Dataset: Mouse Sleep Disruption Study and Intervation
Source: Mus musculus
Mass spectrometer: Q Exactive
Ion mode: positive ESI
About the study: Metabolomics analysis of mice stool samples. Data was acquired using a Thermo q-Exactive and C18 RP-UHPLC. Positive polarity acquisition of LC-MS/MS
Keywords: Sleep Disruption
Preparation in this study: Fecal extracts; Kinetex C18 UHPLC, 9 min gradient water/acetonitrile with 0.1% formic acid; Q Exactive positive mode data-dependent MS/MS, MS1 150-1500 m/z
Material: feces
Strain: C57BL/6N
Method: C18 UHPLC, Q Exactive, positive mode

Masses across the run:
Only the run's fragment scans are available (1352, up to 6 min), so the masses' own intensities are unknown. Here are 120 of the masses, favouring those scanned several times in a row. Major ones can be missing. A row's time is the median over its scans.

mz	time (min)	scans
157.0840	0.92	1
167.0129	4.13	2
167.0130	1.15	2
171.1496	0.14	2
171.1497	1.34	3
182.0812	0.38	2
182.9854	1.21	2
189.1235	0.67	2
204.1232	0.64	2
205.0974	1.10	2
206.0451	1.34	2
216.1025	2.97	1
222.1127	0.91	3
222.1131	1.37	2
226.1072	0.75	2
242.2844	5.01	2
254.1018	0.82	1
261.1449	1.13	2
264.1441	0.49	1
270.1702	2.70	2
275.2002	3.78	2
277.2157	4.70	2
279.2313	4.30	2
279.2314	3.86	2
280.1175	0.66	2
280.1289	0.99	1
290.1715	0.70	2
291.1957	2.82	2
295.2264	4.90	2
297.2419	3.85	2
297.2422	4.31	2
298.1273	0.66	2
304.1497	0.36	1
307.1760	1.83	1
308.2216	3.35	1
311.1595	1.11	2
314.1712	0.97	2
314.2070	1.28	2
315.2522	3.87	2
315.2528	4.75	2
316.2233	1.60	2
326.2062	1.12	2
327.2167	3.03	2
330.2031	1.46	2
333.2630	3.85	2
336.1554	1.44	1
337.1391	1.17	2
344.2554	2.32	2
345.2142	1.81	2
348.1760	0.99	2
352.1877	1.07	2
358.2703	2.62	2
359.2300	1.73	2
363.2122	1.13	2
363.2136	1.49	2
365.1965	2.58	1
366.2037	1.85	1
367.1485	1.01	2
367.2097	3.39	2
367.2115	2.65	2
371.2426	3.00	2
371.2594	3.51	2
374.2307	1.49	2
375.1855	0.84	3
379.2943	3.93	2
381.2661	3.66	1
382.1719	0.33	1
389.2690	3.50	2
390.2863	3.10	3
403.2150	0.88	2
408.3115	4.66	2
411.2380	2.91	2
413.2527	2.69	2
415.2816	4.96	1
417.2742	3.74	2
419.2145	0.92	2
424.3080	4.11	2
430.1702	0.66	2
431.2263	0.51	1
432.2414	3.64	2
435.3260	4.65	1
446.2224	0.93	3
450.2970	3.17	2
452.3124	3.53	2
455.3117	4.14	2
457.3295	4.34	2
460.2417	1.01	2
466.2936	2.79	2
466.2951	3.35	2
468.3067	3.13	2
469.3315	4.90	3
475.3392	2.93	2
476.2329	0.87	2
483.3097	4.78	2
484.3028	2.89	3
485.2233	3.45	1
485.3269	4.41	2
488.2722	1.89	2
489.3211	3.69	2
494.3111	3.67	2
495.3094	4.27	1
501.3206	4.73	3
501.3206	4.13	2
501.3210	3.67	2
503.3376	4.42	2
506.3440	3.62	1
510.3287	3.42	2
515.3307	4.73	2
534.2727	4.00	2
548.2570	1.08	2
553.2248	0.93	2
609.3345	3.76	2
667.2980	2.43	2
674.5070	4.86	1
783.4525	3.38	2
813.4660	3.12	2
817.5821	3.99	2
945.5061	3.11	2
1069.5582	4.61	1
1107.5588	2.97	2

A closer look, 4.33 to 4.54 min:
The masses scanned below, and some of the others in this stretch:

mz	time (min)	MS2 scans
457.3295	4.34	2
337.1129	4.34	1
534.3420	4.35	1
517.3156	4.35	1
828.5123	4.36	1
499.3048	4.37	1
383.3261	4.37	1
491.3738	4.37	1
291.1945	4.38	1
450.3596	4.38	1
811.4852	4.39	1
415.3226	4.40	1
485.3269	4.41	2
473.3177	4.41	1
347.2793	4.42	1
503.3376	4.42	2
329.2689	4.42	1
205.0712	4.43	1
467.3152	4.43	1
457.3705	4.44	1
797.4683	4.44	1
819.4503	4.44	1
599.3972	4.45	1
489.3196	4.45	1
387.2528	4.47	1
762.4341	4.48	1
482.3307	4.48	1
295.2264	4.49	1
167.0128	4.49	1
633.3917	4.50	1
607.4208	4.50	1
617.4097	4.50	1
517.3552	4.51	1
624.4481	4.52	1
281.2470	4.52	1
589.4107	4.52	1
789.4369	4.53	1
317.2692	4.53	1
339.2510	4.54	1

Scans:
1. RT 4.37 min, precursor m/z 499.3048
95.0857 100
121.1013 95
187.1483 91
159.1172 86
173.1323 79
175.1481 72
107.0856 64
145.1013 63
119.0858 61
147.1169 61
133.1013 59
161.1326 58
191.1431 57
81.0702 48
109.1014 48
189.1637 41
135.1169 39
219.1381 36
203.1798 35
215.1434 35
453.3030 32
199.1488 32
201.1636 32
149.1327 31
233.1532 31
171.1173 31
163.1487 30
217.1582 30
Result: Level 3: related to the [M+H]+ ion of ilexgeninA, CC1CCC2(C(=O)O)CCC3(C)C(=CCC4C5(C)CCC(O)C(C)(C(=O)O)C5CCC43C)C2C1(C)O, with -H4 (-4.0313 Da). That gives C30H42O6 ([M+H]+). The formula is firmer than the structure.
Annotated peaks: 219.1381 = C14H19O2+; 215.1434 = C15H19O+; 201.1636 = C15H21+; 199.1488 = C15H19+; 189.1637 = C14H21+; 187.1483 = C14H19+; 175.1481 = C13H19+; 173.1323 = C13H17+; 171.1173 = C13H15+; 163.1487 = C12H19+; 161.1326 = C12H17+; 159.1172 = C12H15+; 149.1327 = C11H17+; 147.1169 = C11H15+; 145.1013 = C11H13+; 135.1169 = C10H15+; 133.1013 = C10H13+; 121.1013 = C9H13+; 119.0858 = C9H11+; 109.1014 = C8H13+; 107.0856 = C8H11+; 95.0857 = C7H11+; 81.0702 = C6H9+

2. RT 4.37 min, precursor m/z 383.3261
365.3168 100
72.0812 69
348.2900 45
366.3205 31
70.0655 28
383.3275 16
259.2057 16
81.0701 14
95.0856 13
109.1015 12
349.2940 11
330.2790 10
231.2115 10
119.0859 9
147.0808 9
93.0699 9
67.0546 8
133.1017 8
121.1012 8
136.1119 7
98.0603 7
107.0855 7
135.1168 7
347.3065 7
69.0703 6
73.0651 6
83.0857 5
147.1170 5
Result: Likely formula C22H42N2O3 ([M+H]+, ion C22H43N2O3+).
Annotated peaks: 383.3275 = precursor; 365.3168 = C22H41N2O2+ (loss of H2O); 348.2900 = C22H38NO2+ (loss of H2O + NH3); 347.3065 = C22H39N2O+ (loss of 2 H2O); 330.2790 = C22H36NO+ (loss of 2 H2O + NH3); 147.1170 = C11H15+; 147.0808 = C10H11O+; 136.1119 = C9H14N+; 135.1168 = C10H15+; 133.1017 = C10H13+; 121.1012 = C9H13+; 119.0859 = C9H11+; 109.1015 = C8H13+; 107.0855 = C8H11+; 98.0603 = C5H8NO+; 95.0856 = C7H11+; 93.0699 = C7H9+; 83.0857 = C6H11+; 81.0701 = C6H9+; 73.0651 = C4H9O+; 72.0812 = C4H10N+; 70.0655 = C4H8N+; 69.0703 = C5H9+; 67.0546 = C5H7+

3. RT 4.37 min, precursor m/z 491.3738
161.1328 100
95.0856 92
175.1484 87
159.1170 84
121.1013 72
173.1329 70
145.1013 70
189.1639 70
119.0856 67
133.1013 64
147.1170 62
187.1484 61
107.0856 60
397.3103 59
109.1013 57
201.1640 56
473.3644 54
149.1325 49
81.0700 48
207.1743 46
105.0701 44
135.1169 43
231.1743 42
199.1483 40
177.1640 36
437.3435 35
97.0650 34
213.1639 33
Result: The ion is C30H51O5+. Likely class: Prenol lipids.
Annotated peaks: 473.3644 = C30H49O4+ (loss of H2O); 437.3435 = C30H45O2+ (loss of 3 H2O); 397.3103 = C27H41O2+; 231.1743 = C16H23O+; 213.1639 = C16H21+; 207.1743 = C14H23O+; 201.1640 = C15H21+; 199.1483 = C15H19+; 189.1639 = C14H21+; 187.1484 = C14H19+; 177.1640 = C13H21+; 175.1484 = C13H19+; 173.1329 = C13H17+; 161.1328 = C12H17+; 159.1170 = C12H15+; 149.1325 = C11H17+; 147.1170 = C11H15+; 145.1013 = C11H13+; 135.1169 = C10H15+; 133.1013 = C10H13+; 121.1013 = C9H13+; 119.0856 = C9H11+; 109.1013 = C8H13+; 107.0856 = C8H11+; 105.0701 = C8H9+; 97.0650 = C6H9O+; 95.0856 = C7H11+; 81.0700 = C6H9+

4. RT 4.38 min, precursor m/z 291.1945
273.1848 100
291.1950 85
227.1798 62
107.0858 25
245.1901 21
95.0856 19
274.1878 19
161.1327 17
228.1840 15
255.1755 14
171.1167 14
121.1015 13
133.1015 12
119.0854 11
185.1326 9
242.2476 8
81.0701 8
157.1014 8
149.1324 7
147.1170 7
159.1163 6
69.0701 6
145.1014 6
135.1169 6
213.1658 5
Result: Level 3: related to the [M+H-H2O]+ ion of 12,15-dihydroxy-7-methyl-8-oxabicyclo[11.3.0]hexadeca-2,10-dien-9-one, CC1CCCC=CC2CC(O)CC2C(O)C=CC(=O)O1, with +C2H4 (+28.0313 Da). That gives C18H27O3+. The link is tentative.
Annotated peaks: 291.1950 = precursor; 273.1848 = C18H25O2+ (loss of H2O); 255.1755 = C18H23O+ (loss of 2 H2O); 245.1901 = C17H25O+ (loss of CH2O2); 227.1798 = C17H23+ (loss of CH2O2 + H2O); 185.1326 = C14H17+ (loss of C4H10O3); 171.1167 = C13H15+ (loss of C5H12O3); 161.1327 = C12H17+ (loss of C6H10O3); 159.1163 = C12H15+ (loss of C6H12O3); 157.1014 = C12H13+ (loss of C6H14O3); 149.1324 = C11H17+ (loss of C7H10O3); 147.1170 = C11H15+ (loss of C7H12O3); 145.1014 = C11H13+ (loss of C7H14O3); 135.1169 = C10H15+ (loss of C8H12O3); 133.1015 = C10H13+ (loss of C8H14O3); 121.1015 = C9H13+ (loss of C9H14O3); 119.0854 = C9H11+ (loss of C9H16O3); 107.0858 = C8H11+ (loss of C10H16O3); 95.0856 = C7H11+ (loss of C11H16O3); 81.0701 = C6H9+; 69.0701 = C5H9+

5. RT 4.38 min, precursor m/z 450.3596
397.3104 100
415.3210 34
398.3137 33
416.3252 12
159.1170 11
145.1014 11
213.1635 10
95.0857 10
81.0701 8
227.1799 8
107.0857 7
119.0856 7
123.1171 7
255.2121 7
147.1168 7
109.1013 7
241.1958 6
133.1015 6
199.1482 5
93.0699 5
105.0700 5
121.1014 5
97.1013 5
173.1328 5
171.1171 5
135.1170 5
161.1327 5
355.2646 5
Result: Likely formula C27H44O4 ([M+NH4]+, ion C27H48NO4+). Likely class: Steroids and steroid derivatives.
Chance of each structure for C27H44O4 [M+NH4]+: 3beta,7alpha-Dihydroxy-5-cholestenoate, CC(CCCC(C)C1CCC2C3C(O)C=C4CC(O)CCC4(C)C3CCC12C)C(=O)O (0.17); CC(CCCC(C)C1CCC2C3=CCC4CC(O)CCC4(C)C3CC(O)C21C)C(=O)O (in silico) (0.03); not listed (0.80)
Annotated peaks: 415.3210 = C27H43O3+ (loss of H2O + NH3); 397.3104 = C27H41O2+ (loss of 2 H2O + NH3); 355.2646 = C24H35O2+; 241.1958 = C18H25+; 227.1799 = C17H23+; 213.1635 = C16H21+; 199.1482 = C15H19+; 173.1328 = C13H17+; 171.1171 = C13H15+; 161.1327 = C12H17+; 159.1170 = C12H15+; 147.1168 = C11H15+; 145.1014 = C11H13+; 135.1170 = C10H15+; 133.1015 = C10H13+; 123.1171 = C9H15+; 121.1014 = C9H13+; 119.0856 = C9H11+; 109.1013 = C8H13+; 107.0857 = C8H11+; 105.0700 = C8H9+; 97.1013 = C7H13+; 95.0857 = C7H11+; 93.0699 = C7H9+; 81.0701 = C6H9+

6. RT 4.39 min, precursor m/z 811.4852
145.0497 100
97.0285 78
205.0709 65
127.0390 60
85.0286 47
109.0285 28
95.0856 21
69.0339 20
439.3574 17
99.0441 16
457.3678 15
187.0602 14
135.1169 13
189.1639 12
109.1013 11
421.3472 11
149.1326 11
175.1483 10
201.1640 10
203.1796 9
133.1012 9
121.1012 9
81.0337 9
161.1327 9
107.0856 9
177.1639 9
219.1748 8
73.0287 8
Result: Likely formula C43H70O14 ([M+H]+, ion C43H71O14+). Likely class: Prenol lipids.
Annotated peaks: 457.3678 = C30H49O3+; 439.3574 = C30H47O2+; 421.3472 = C30H45O+; 219.1748 = C15H23O+; 205.0709 = C8H13O6+; 203.1796 = C15H23+; 201.1640 = C15H21+; 189.1639 = C14H21+; 187.0602 = C8H11O5+; 177.1639 = C13H21+; 175.1483 = C13H19+; 161.1327 = C12H17+; 149.1326 = C11H17+; 145.0497 = C6H9O4+; 135.1169 = C10H15+; 133.1012 = C10H13+; 127.0390 = C6H7O3+; 121.1012 = C9H13+; 109.1013 = C8H13+; 109.0285 = C6H5O2+; 107.0856 = C8H11+; 99.0441 = C5H7O2+; 97.0285 = C5H5O2+; 95.0856 = C7H11+; 85.0286 = C4H5O2+; 81.0337 = C5H5O+; 73.0287 = C3H5O2+; 69.0339 = C4H5O+

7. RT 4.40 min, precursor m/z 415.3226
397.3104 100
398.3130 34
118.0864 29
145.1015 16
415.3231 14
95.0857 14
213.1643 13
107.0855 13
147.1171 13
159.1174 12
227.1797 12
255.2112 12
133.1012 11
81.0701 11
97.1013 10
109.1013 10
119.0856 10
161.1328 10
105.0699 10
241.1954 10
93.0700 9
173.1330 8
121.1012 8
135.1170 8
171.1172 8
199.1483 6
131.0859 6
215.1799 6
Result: Elutes with scan 5, and together they fit one molecule, C27H44O4, as [M+NH4]+ there and [M+H-H2O]+ here. That would make the ion C27H43O3+.
Annotated peaks: 415.3231 = precursor; 397.3104 = C27H41O2+ (loss of H2O); 255.2112 = C19H27+ (loss of C8H16O3); 241.1954 = C18H25+ (loss of C9H18O3); 227.1797 = C17H23+ (loss of C10H20O3); 215.1799 = C16H23+; 213.1643 = C16H21+; 199.1483 = C15H19+; 173.1330 = C13H17+; 171.1172 = C13H15+; 161.1328 = C12H17+; 159.1174 = C12H15+; 147.1171 = C11H15+; 145.1015 = C11H13+; 135.1170 = C10H15+; 133.1012 = C10H13+; 131.0859 = C10H11+; 121.1012 = C9H13+; 119.0856 = C9H11+; 109.1013 = C8H13+; 107.0855 = C8H11+; 105.0699 = C8H9+; 97.1013 = C7H13+; 95.0857 = C7H11+; 93.0700 = C7H9+; 81.0701 = C6H9+

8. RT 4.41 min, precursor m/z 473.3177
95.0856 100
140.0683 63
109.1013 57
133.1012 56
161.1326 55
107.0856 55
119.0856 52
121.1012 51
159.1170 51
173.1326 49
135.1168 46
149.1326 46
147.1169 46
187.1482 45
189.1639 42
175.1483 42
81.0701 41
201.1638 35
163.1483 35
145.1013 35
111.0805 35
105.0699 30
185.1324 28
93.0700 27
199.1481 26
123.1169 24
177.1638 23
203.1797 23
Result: Low-mass fragments fit 173.1326 C13H17+, 163.1483 C12H19+, 161.1326 C12H17+, 159.1170 C12H15+, 149.1326 C11H17+, 147.1169 C11H15+, 145.1013 C11H13+, 135.1168 C10H15+, 133.1012 C10H13+, 123.1169 C9H15+, 121.1012 C9H13+, 119.0856 C9H11+, 109.1013 C8H13+, 107.0856 C8H11+, 105.0699 C8H9+, 95.0856 C7H11+, 93.0700 C7H9+, 81.0701 C6H9+. Formula: undetermined. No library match.

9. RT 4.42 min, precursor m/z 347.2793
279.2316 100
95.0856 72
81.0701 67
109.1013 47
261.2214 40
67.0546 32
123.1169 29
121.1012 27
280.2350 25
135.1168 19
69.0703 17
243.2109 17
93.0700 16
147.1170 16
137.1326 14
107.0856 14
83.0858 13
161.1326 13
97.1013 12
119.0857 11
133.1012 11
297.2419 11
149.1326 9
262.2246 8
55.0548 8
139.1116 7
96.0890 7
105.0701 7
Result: Likely formula C19H38O5 ([M+H]+, ion C19H39O5+). Likely class: Fatty Acyls.
Chance of each structure for C19H38O5 [M+H]+: methyl 9,10,18-trihydroxyoctadecanoate, COC(=O)CCCCCCCC(O)C(O)CCCCCCCCO (0.04); 9,18-dihydroxy-10-methoxyoctadecanoic acid, COC(CCCCCCCCO)C(O)CCCCCCCC(=O)O (0.04); 10,18-dihydroxy-9-methoxyoctadecanoic acid, COC(CCCCCCCC(=O)O)C(O)CCCCCCCCO (0.04); not listed (0.88)
Annotated peaks: 297.2419 = C18H33O3+; 279.2316 = C18H31O2+; 261.2214 = C18H29O+; 243.2109 = C18H27+; 161.1326 = C12H17+; 149.1326 = C11H17+; 147.1170 = C11H15+; 139.1116 = C9H15O+; 137.1326 = C10H17+; 135.1168 = C10H15+; 133.1012 = C10H13+; 123.1169 = C9H15+; 121.1012 = C9H13+; 119.0857 = C9H11+; 109.1013 = C8H13+; 107.0856 = C8H11+; 105.0701 = C8H9+; 97.1013 = C7H13+; 95.0856 = C7H11+; 93.0700 = C7H9+; 83.0858 = C6H11+; 81.0701 = C6H9+; 69.0703 = C5H9+; 67.0546 = C5H7+; 55.0548 = C4H7+

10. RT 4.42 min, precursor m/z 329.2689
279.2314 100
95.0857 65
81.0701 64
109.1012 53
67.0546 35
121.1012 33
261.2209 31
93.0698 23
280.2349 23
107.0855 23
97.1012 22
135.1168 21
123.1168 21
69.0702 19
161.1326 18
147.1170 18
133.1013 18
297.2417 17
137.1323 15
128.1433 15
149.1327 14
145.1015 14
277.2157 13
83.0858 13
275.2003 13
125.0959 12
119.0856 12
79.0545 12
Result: Comes out with scan 9, and together they fit one molecule, C19H38O5, as [M+H]+ there and [M+H-H2O]+ here. The ion is then C19H37O4+.
Annotated peaks: 297.2417 = C18H33O3+ (loss of CH4O); 279.2314 = C18H31O2+; 277.2157 = C18H29O2+; 261.2209 = C18H29O+; 161.1326 = C12H17+; 149.1327 = C11H17+; 147.1170 = C11H15+; 145.1015 = C11H13+; 137.1323 = C10H17+ (loss of C9H20O4); 135.1168 = C10H15+; 133.1013 = C10H13+; 125.0959 = C8H13O+; 123.1168 = C9H15+; 121.1012 = C9H13+; 119.0856 = C9H11+; 109.1012 = C8H13+; 107.0855 = C8H11+; 97.1012 = C7H13+; 95.0857 = C7H11+; 93.0698 = C7H9+; 83.0858 = C6H11+; 81.0701 = C6H9+; 79.0545 = C6H7+; 69.0702 = C5H9+; 67.0546 = C5H7+

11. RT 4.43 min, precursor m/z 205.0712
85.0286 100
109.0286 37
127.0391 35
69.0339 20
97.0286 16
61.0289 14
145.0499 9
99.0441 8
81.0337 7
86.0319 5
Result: The ion is C8H13O6+.
Annotated peaks: 145.0499 = C6H9O4+ (loss of C2H4O2); 127.0391 = C6H7O3+ (loss of C2H6O3); 109.0286 = C6H5O2+; 99.0441 = C5H7O2+ (loss of C3H6O4); 97.0286 = C5H5O2+ (loss of C3H8O4); 85.0286 = C4H5O2+ (loss of C4H8O4); 81.0337 = C5H5O+ (loss of C3H8O5); 69.0339 = C4H5O+ (loss of C4H8O5); 61.0289 = C2H5O2+ (loss of C6H8O4)

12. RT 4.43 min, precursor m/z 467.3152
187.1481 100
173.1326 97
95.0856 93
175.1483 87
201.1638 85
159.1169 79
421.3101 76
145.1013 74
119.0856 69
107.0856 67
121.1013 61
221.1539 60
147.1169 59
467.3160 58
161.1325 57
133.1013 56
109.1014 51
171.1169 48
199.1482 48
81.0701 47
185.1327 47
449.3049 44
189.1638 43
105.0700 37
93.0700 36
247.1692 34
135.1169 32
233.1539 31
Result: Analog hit: Asiatic Acid | CC1CCC2(C(=O)O)CCC3(C)C(=CCC4C5(C)CC(O)C(O)C(C)(CO)C5CCC43C)C2C1C | [M+H-H2O]+ | delta -4.0313 | -H4. Ion formula C30H43O4+. The scaffold is a hypothesis.
Annotated peaks: 467.3160 = precursor; 449.3049 = C30H41O3+ (loss of H2O); 421.3101 = C29H41O2+ (loss of CH2O2); 247.1692 = C16H23O2+; 201.1638 = C15H21+; 199.1482 = C15H19+; 189.1638 = C14H21+; 187.1481 = C14H19+; 185.1327 = C14H17+; 175.1483 = C13H19+; 173.1326 = C13H17+; 171.1169 = C13H15+; 161.1325 = C12H17+; 159.1169 = C12H15+; 147.1169 = C11H15+; 145.1013 = C11H13+; 135.1169 = C10H15+; 133.1013 = C10H13+; 121.1013 = C9H13+; 119.0856 = C9H11+; 109.1014 = C8H13+; 107.0856 = C8H11+; 105.0700 = C8H9+; 95.0856 = C7H11+; 93.0700 = C7H9+; 81.0701 = C6H9+

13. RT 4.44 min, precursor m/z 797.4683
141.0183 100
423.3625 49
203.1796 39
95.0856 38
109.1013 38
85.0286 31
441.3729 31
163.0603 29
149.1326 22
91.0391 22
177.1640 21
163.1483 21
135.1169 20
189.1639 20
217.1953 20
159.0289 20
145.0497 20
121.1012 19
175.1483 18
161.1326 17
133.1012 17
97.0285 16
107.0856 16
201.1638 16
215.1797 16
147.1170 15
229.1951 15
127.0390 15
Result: [M+H]+ of C42H68O14; a weak lead is Soyasaponin III, CC1(C)CC(O)C2(C)CCC3(C)C(=CCC4C5(C)CCC(OC6OC(C(=O)O)C(O)C(O)C6OC6OC(CO)C(O)C(O)C6O)C(C)(CO)C5CCC43C)C2C1 or something close to it.
Chance of each structure for C42H68O14 [M+H]+: Soyasaponin III, CC1(C)CC(O)C2(C)CCC3(C)C(=CCC4C5(C)CCC(OC6OC(C(=O)O)C(O)C(O)C6OC6OC(CO)C(O)C(O)C6O)C(C)(CO)C5CCC43C)C2C1 (0.29); not listed (0.71)
Annotated peaks: 441.3729 = C30H49O2+; 423.3625 = C30H47O+; 229.1951 = C17H25+; 217.1953 = C16H25+; 215.1797 = C16H23+; 203.1796 = C15H23+; 201.1638 = C15H21+; 189.1639 = C14H21+; 177.1640 = C13H21+; 175.1483 = C13H19+; 163.1483 = C12H19+; 163.0603 = C6H11O5+; 161.1326 = C12H17+; 159.0289 = C6H7O5+; 149.1326 = C11H17+; 147.1170 = C11H15+; 145.0497 = C6H9O4+; 141.0183 = C6H5O4+; 135.1169 = C10H15+; 133.1012 = C10H13+; 127.0390 = C6H7O3+; 121.1012 = C9H13+; 109.1013 = C8H13+; 107.0856 = C8H11+; 97.0285 = C5H5O2+; 95.0856 = C7H11+; 91.0391 = C3H7O3+; 85.0286 = C4H5O2+

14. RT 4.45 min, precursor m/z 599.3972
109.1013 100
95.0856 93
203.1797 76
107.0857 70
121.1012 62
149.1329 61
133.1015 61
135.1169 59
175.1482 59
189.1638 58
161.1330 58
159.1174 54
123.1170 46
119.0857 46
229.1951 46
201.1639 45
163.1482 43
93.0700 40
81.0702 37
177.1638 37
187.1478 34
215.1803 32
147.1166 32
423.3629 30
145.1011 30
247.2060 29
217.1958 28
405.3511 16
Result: The ion is C36H55O7+.
Annotated peaks: 423.3629 = C30H47O+ (loss of C6H8O6); 405.3511 = C30H45+ (loss of C6H10O7); 247.2060 = C17H27O+; 229.1951 = C17H25+; 217.1958 = C16H25+; 215.1803 = C16H23+; 203.1797 = C15H23+; 201.1639 = C15H21+; 189.1638 = C14H21+; 187.1478 = C14H19+; 177.1638 = C13H21+; 175.1482 = C13H19+; 163.1482 = C12H19+; 161.1330 = C12H17+; 159.1174 = C12H15+; 149.1329 = C11H17+; 147.1166 = C11H15+; 145.1011 = C11H13+; 135.1169 = C10H15+; 133.1015 = C10H13+; 123.1170 = C9H15+; 121.1012 = C9H13+; 119.0857 = C9H11+; 109.1013 = C8H13+; 107.0857 = C8H11+; 95.0856 = C7H11+; 93.0700 = C7H9+; 81.0702 = C6H9+

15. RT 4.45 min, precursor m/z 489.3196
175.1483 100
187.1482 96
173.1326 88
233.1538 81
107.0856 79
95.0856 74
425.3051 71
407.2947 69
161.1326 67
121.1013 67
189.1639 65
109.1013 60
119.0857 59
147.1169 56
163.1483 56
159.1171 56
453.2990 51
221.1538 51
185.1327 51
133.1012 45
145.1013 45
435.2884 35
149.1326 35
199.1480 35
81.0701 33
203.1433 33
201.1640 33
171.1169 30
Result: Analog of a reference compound (CC1CCC2(C(=O)O)CCC3(C)C(=CCC4C5(C)C(O)C(O)C(O)C(C)(C)C5CCC43C)C2C1(C)O); mass difference -16.0313, -CH4. Likely C29H44O6, observed as [M+H]+. The link is tentative.
Annotated peaks: 453.2990 = C29H41O4+ (loss of 2 H2O); 435.2884 = C29H39O3+ (loss of 3 H2O); 425.3051 = C28H41O3+ (loss of CH2O2 + H2O); 407.2947 = C28H39O2+; 203.1433 = C14H19O+; 201.1640 = C15H21+; 199.1480 = C15H19+; 189.1639 = C14H21+; 187.1482 = C14H19+; 185.1327 = C14H17+; 175.1483 = C13H19+; 173.1326 = C13H17+; 171.1169 = C13H15+; 163.1483 = C12H19+; 161.1326 = C12H17+; 159.1171 = C12H15+; 149.1326 = C11H17+; 147.1169 = C11H15+; 145.1013 = C11H13+; 133.1012 = C10H13+; 121.1013 = C9H13+; 119.0857 = C9H11+; 107.0856 = C8H11+; 95.0856 = C7H11+

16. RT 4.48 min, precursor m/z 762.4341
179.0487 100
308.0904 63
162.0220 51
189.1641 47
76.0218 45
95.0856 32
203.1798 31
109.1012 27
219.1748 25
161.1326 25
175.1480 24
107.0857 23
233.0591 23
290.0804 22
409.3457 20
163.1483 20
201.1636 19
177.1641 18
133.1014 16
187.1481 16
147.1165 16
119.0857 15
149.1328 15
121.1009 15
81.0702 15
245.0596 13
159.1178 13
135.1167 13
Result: Ion formula probably C40H64N3O9S+.
Annotated peaks: 219.1748 = C15H23O+; 203.1798 = C15H23+; 201.1636 = C15H21+; 189.1641 = C14H21+; 187.1481 = C14H19+; 177.1641 = C13H21+; 175.1480 = C13H19+; 163.1483 = C12H19+; 162.0220 = C5H8NO3S+; 161.1326 = C12H17+; 159.1178 = C12H15+; 149.1328 = C11H17+; 147.1165 = C11H15+; 135.1167 = C10H15+; 133.1014 = C10H13+; 121.1009 = C9H13+; 119.0857 = C9H11+; 109.1012 = C8H13+; 107.0857 = C8H11+; 95.0856 = C7H11+; 81.0702 = C6H9+; 76.0218 = C2H6NS+

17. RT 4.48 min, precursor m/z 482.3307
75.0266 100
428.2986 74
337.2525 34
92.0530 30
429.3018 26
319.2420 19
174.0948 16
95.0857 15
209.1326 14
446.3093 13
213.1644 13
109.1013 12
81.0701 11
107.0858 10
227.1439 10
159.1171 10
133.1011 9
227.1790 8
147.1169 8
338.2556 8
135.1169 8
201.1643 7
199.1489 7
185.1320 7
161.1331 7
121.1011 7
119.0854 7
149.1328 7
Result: Likely formula C27H47NO4S ([M+H]+, ion C27H48NO4S+). Likely class: Steroids and steroid derivatives.
Chance of each structure for C27H47NO4S [M+H]+: CSCCNC(=O)CCC(C)C1CCC2C3C(O)CC4CC(O)CCC4(C)C3CC(O)C12C (0.45); CSCCNC(=O)CCC(C)C1CCC2C3C(O)C(O)C4CC(O)CCC4(C)C3CCC12C (0.14); CSCCNC(=O)CCC(C)C1C(O)CC2C3C(O)CC4CC(O)CCC4(C)C3CCC21C (in silico) (0.03); not listed (0.38)
Annotated peaks: 446.3093 = C27H44NO2S+ (loss of 2 H2O); 428.2986 = C27H42NOS+ (loss of 3 H2O); 337.2525 = C24H33O+; 319.2420 = C24H31+; 227.1790 = C17H23+; 227.1439 = C16H19O+; 213.1644 = C16H21+; 209.1326 = C16H17+; 201.1643 = C15H21+; 199.1489 = C15H19+; 185.1320 = C14H17+; 174.0948 = C8H16NOS+; 161.1331 = C12H17+; 159.1171 = C12H15+; 149.1328 = C11H17+; 147.1169 = C11H15+; 135.1169 = C10H15+; 133.1011 = C10H13+; 121.1011 = C9H13+; 119.0854 = C9H11+; 109.1013 = C8H13+; 107.0858 = C8H11+; 95.0857 = C7H11+; 92.0530 = C3H10NS+; 81.0701 = C6H9+; 75.0266 = C3H7S+

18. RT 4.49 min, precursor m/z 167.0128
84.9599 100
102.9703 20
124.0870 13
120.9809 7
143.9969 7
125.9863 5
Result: Reads as calcium adduct ion (CaC5H7N2O2+).

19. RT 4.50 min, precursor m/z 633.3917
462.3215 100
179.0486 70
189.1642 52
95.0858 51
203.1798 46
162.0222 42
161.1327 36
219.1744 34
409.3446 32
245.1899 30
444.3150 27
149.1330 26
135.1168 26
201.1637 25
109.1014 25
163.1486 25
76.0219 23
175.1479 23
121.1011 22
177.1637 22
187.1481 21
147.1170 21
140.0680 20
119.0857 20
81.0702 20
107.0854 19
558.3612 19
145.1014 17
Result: Likely formula C35H56N2O6S ([M+H]+, ion C35H57N2O6S+).
Annotated peaks: 558.3612 = C33H52NO4S+ (loss of C2H5NO2); 462.3215 = C27H44NO5+ (loss of C8H13NOS); 444.3150 = C24H46NO4S+ (loss of C11H11NO2); 245.1899 = C17H25O+; 219.1744 = C15H23O+; 203.1798 = C15H23+; 201.1637 = C15H21+; 189.1642 = C14H21+; 187.1481 = C14H19+; 177.1637 = C13H21+; 175.1479 = C13H19+; 163.1486 = C12H19+; 162.0222 = C5H8NO3S+; 161.1327 = C12H17+; 149.1330 = C11H17+; 147.1170 = C11H15+; 145.1014 = C11H13+; 135.1168 = C10H15+; 121.1011 = C9H13+; 119.0857 = C9H11+; 109.1014 = C8H13+; 107.0854 = C8H11+; 95.0858 = C7H11+; 81.0702 = C6H9+; 76.0219 = C2H6NS+

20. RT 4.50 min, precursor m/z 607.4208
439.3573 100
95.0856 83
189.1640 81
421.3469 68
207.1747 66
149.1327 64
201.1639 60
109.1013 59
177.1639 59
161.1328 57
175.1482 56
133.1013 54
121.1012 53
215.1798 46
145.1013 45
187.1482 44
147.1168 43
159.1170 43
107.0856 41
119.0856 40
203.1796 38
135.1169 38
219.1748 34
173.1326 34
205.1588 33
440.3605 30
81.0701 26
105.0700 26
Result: Likely formula C35H58O8 ([M+H]+, ion C35H59O8+). Likely class: Prenol lipids.
Chance of each structure for C35H58O8 [M+H]+: CC1(C)CC2C3=CCC4C5(C)CCC(O)C(C)(CO)C5CCC4(C)C3(C)CCC2(C)C(OC2OCC(O)C(O)C2O)C1O (0.13); CC1(C)CC2C3=CCC4C5(C)CCC(O)C(C)(CO)C5CCC4(C)C3(C)CCC2(C)C(O)C1OC1OCC(O)C(O)C1O (0.05); not listed (0.82)
Annotated peaks: 439.3573 = C30H47O2+ (loss of C5H12O6); 219.1748 = C15H23O+; 215.1798 = C16H23+; 207.1747 = C14H23O+; 205.1588 = C14H21O+; 203.1796 = C15H23+; 201.1639 = C15H21+; 189.1640 = C14H21+; 187.1482 = C14H19+; 177.1639 = C13H21+; 175.1482 = C13H19+; 173.1326 = C13H17+; 161.1328 = C12H17+; 159.1170 = C12H15+; 149.1327 = C11H17+; 147.1168 = C11H15+; 145.1013 = C11H13+; 135.1169 = C10H15+; 133.1013 = C10H13+; 121.1012 = C9H13+; 119.0856 = C9H11+; 109.1013 = C8H13+; 107.0856 = C8H11+; 105.0700 = C8H9+; 95.0856 = C7H11+; 81.0701 = C6H9+

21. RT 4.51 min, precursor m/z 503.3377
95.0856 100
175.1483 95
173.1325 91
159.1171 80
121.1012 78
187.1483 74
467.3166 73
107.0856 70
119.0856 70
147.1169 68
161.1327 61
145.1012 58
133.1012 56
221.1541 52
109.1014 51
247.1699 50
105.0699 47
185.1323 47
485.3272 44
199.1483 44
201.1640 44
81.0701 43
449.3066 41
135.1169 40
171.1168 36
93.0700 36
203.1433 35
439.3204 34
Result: [M+H]+ of C30H46O6. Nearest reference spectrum ilexgeninA, CC1CCC2(C(=O)O)CCC3(C)C(=CCC4C5(C)CCC(O)C(C)(C(=O)O)C5CCC43C)C2C1(C)O; the fit is partial, so an isomer is as likely.
Annotated peaks: 485.3272 = C30H45O5+ (loss of H2O); 467.3166 = C30H43O4+ (loss of 2 H2O); 439.3204 = C29H43O3+ (loss of CH2O2 + H2O); 247.1699 = C16H23O2+; 221.1541 = C14H21O2+; 201.1640 = C15H21+; 199.1483 = C15H19+; 187.1483 = C14H19+; 185.1323 = C14H17+; 175.1483 = C13H19+; 173.1325 = C13H17+; 171.1168 = C13H15+; 161.1327 = C12H17+; 159.1171 = C12H15+; 147.1169 = C11H15+; 145.1012 = C11H13+; 135.1169 = C10H15+; 133.1012 = C10H13+; 121.1012 = C9H13+; 119.0856 = C9H11+; 109.1014 = C8H13+; 107.0856 = C8H11+; 105.0699 = C8H9+; 95.0856 = C7H11+; 93.0700 = C7H9+; 81.0701 = C6H9+

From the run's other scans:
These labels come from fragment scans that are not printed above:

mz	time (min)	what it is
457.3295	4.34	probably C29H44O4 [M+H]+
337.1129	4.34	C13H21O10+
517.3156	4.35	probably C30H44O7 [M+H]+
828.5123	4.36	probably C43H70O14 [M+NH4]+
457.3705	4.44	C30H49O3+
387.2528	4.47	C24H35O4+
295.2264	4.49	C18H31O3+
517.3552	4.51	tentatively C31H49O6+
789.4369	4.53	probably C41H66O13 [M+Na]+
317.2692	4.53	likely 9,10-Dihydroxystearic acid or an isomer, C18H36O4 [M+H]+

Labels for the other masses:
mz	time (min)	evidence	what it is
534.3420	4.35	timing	probably [M+NH4]+ of the molecule that gives 517.3156 (C30H44O7)
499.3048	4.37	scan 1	probably C30H42O6 [M+H]+
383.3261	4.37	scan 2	probably C22H42N2O3 [M+H]+
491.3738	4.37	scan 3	C30H51O5+
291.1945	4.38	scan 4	C18H27O3+
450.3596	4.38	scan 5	probably C27H44O4 [M+NH4]+
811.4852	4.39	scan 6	probably C43H70O14 [M+H]+
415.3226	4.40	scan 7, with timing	probably [M+H-H2O]+ of the molecule that gives 450.3596 (C27H44O4)
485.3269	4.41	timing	probably [M+H-H2O]+ of the molecule that gives 503.3376 (tentatively ilexgeninA or an isomer)
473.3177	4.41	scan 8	no label
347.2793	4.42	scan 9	probably C19H38O5 [M+H]+
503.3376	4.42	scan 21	tentatively ilexgeninA or an isomer, C30H46O6 [M+H]+
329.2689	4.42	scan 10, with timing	probably [M+H-H2O]+ of the molecule that gives 347.2793 (C19H38O5)
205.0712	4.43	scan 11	C8H13O6+
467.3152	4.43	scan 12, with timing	probably [M+H-2H2O]+ of the molecule that gives 503.3376 (tentatively ilexgeninA or an isomer)
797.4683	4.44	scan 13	tentatively Soyasaponin III or an isomer, C42H68O14 [M+H]+
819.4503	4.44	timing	probably [M+Na]+ of the molecule that gives 797.4683 (tentatively Soyasaponin III or an isomer)
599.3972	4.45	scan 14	C36H55O7+
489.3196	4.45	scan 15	probably C29H44O6 [M+H]+
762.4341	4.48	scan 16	tentatively C40H64N3O9S+
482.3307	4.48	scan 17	probably C27H47NO4S [M+H]+
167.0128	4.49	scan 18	probably a calcium adduct ion
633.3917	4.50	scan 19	probably C35H56N2O6S [M+H]+
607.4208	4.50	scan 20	probably C35H58O8 [M+H]+
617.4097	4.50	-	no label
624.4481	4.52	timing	probably [M+NH4]+ of the molecule that gives 607.4208 (C35H58O8)
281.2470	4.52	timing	probably [M+H-2H2O]+ of the molecule that gives 317.2692 (likely 9,10-Dihydroxystearic acid or an isomer)
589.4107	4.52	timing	probably [M+H-H2O]+ of the molecule that gives 607.4208 (C35H58O8)
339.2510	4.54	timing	probably [M+Na]+ of the molecule that gives 317.2692 (likely 9,10-Dihydroxystearic acid or an isomer)

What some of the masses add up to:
- At 4.35 min, 2 masses probably come from one molecule, C30H44O7: 517.3156 [M+H]+ and 534.3420 [M+NH4]+.
- At 4.38 min, 2 masses probably come from one molecule, C27H44O4: 450.3596 [M+NH4]+ and 415.3226 [M+H-H2O]+.
- At 4.42 min, 2 masses probably come from one molecule, C19H38O5: 347.2793 [M+H]+ and 329.2689 [M+H-H2O]+.
- At 4.42 min, 3 masses probably come from one molecule, tentatively ilexgeninA or an isomer (C30H46O6): 503.3376 [M+H]+, 485.3269 [M+H-H2O]+ and 467.3152 [M+H-2H2O]+.
- At 4.44 min, 2 masses probably come from one molecule, tentatively Soyasaponin III or an isomer (C42H68O14): 797.4683 [M+H]+ and 819.4503 [M+Na]+.
- At 4.50 min, 3 masses probably come from one molecule, C35H58O8: 607.4208 [M+H]+, 624.4481 [M+NH4]+ and 589.4107 [M+H-H2O]+.
- At 4.53 min, 3 masses probably come from one molecule, likely 9,10-Dihydroxystearic acid or an isomer (C18H36O4): 317.2692 [M+H]+, 339.2510 [M+Na]+ and 281.2470 [M+H-2H2O]+.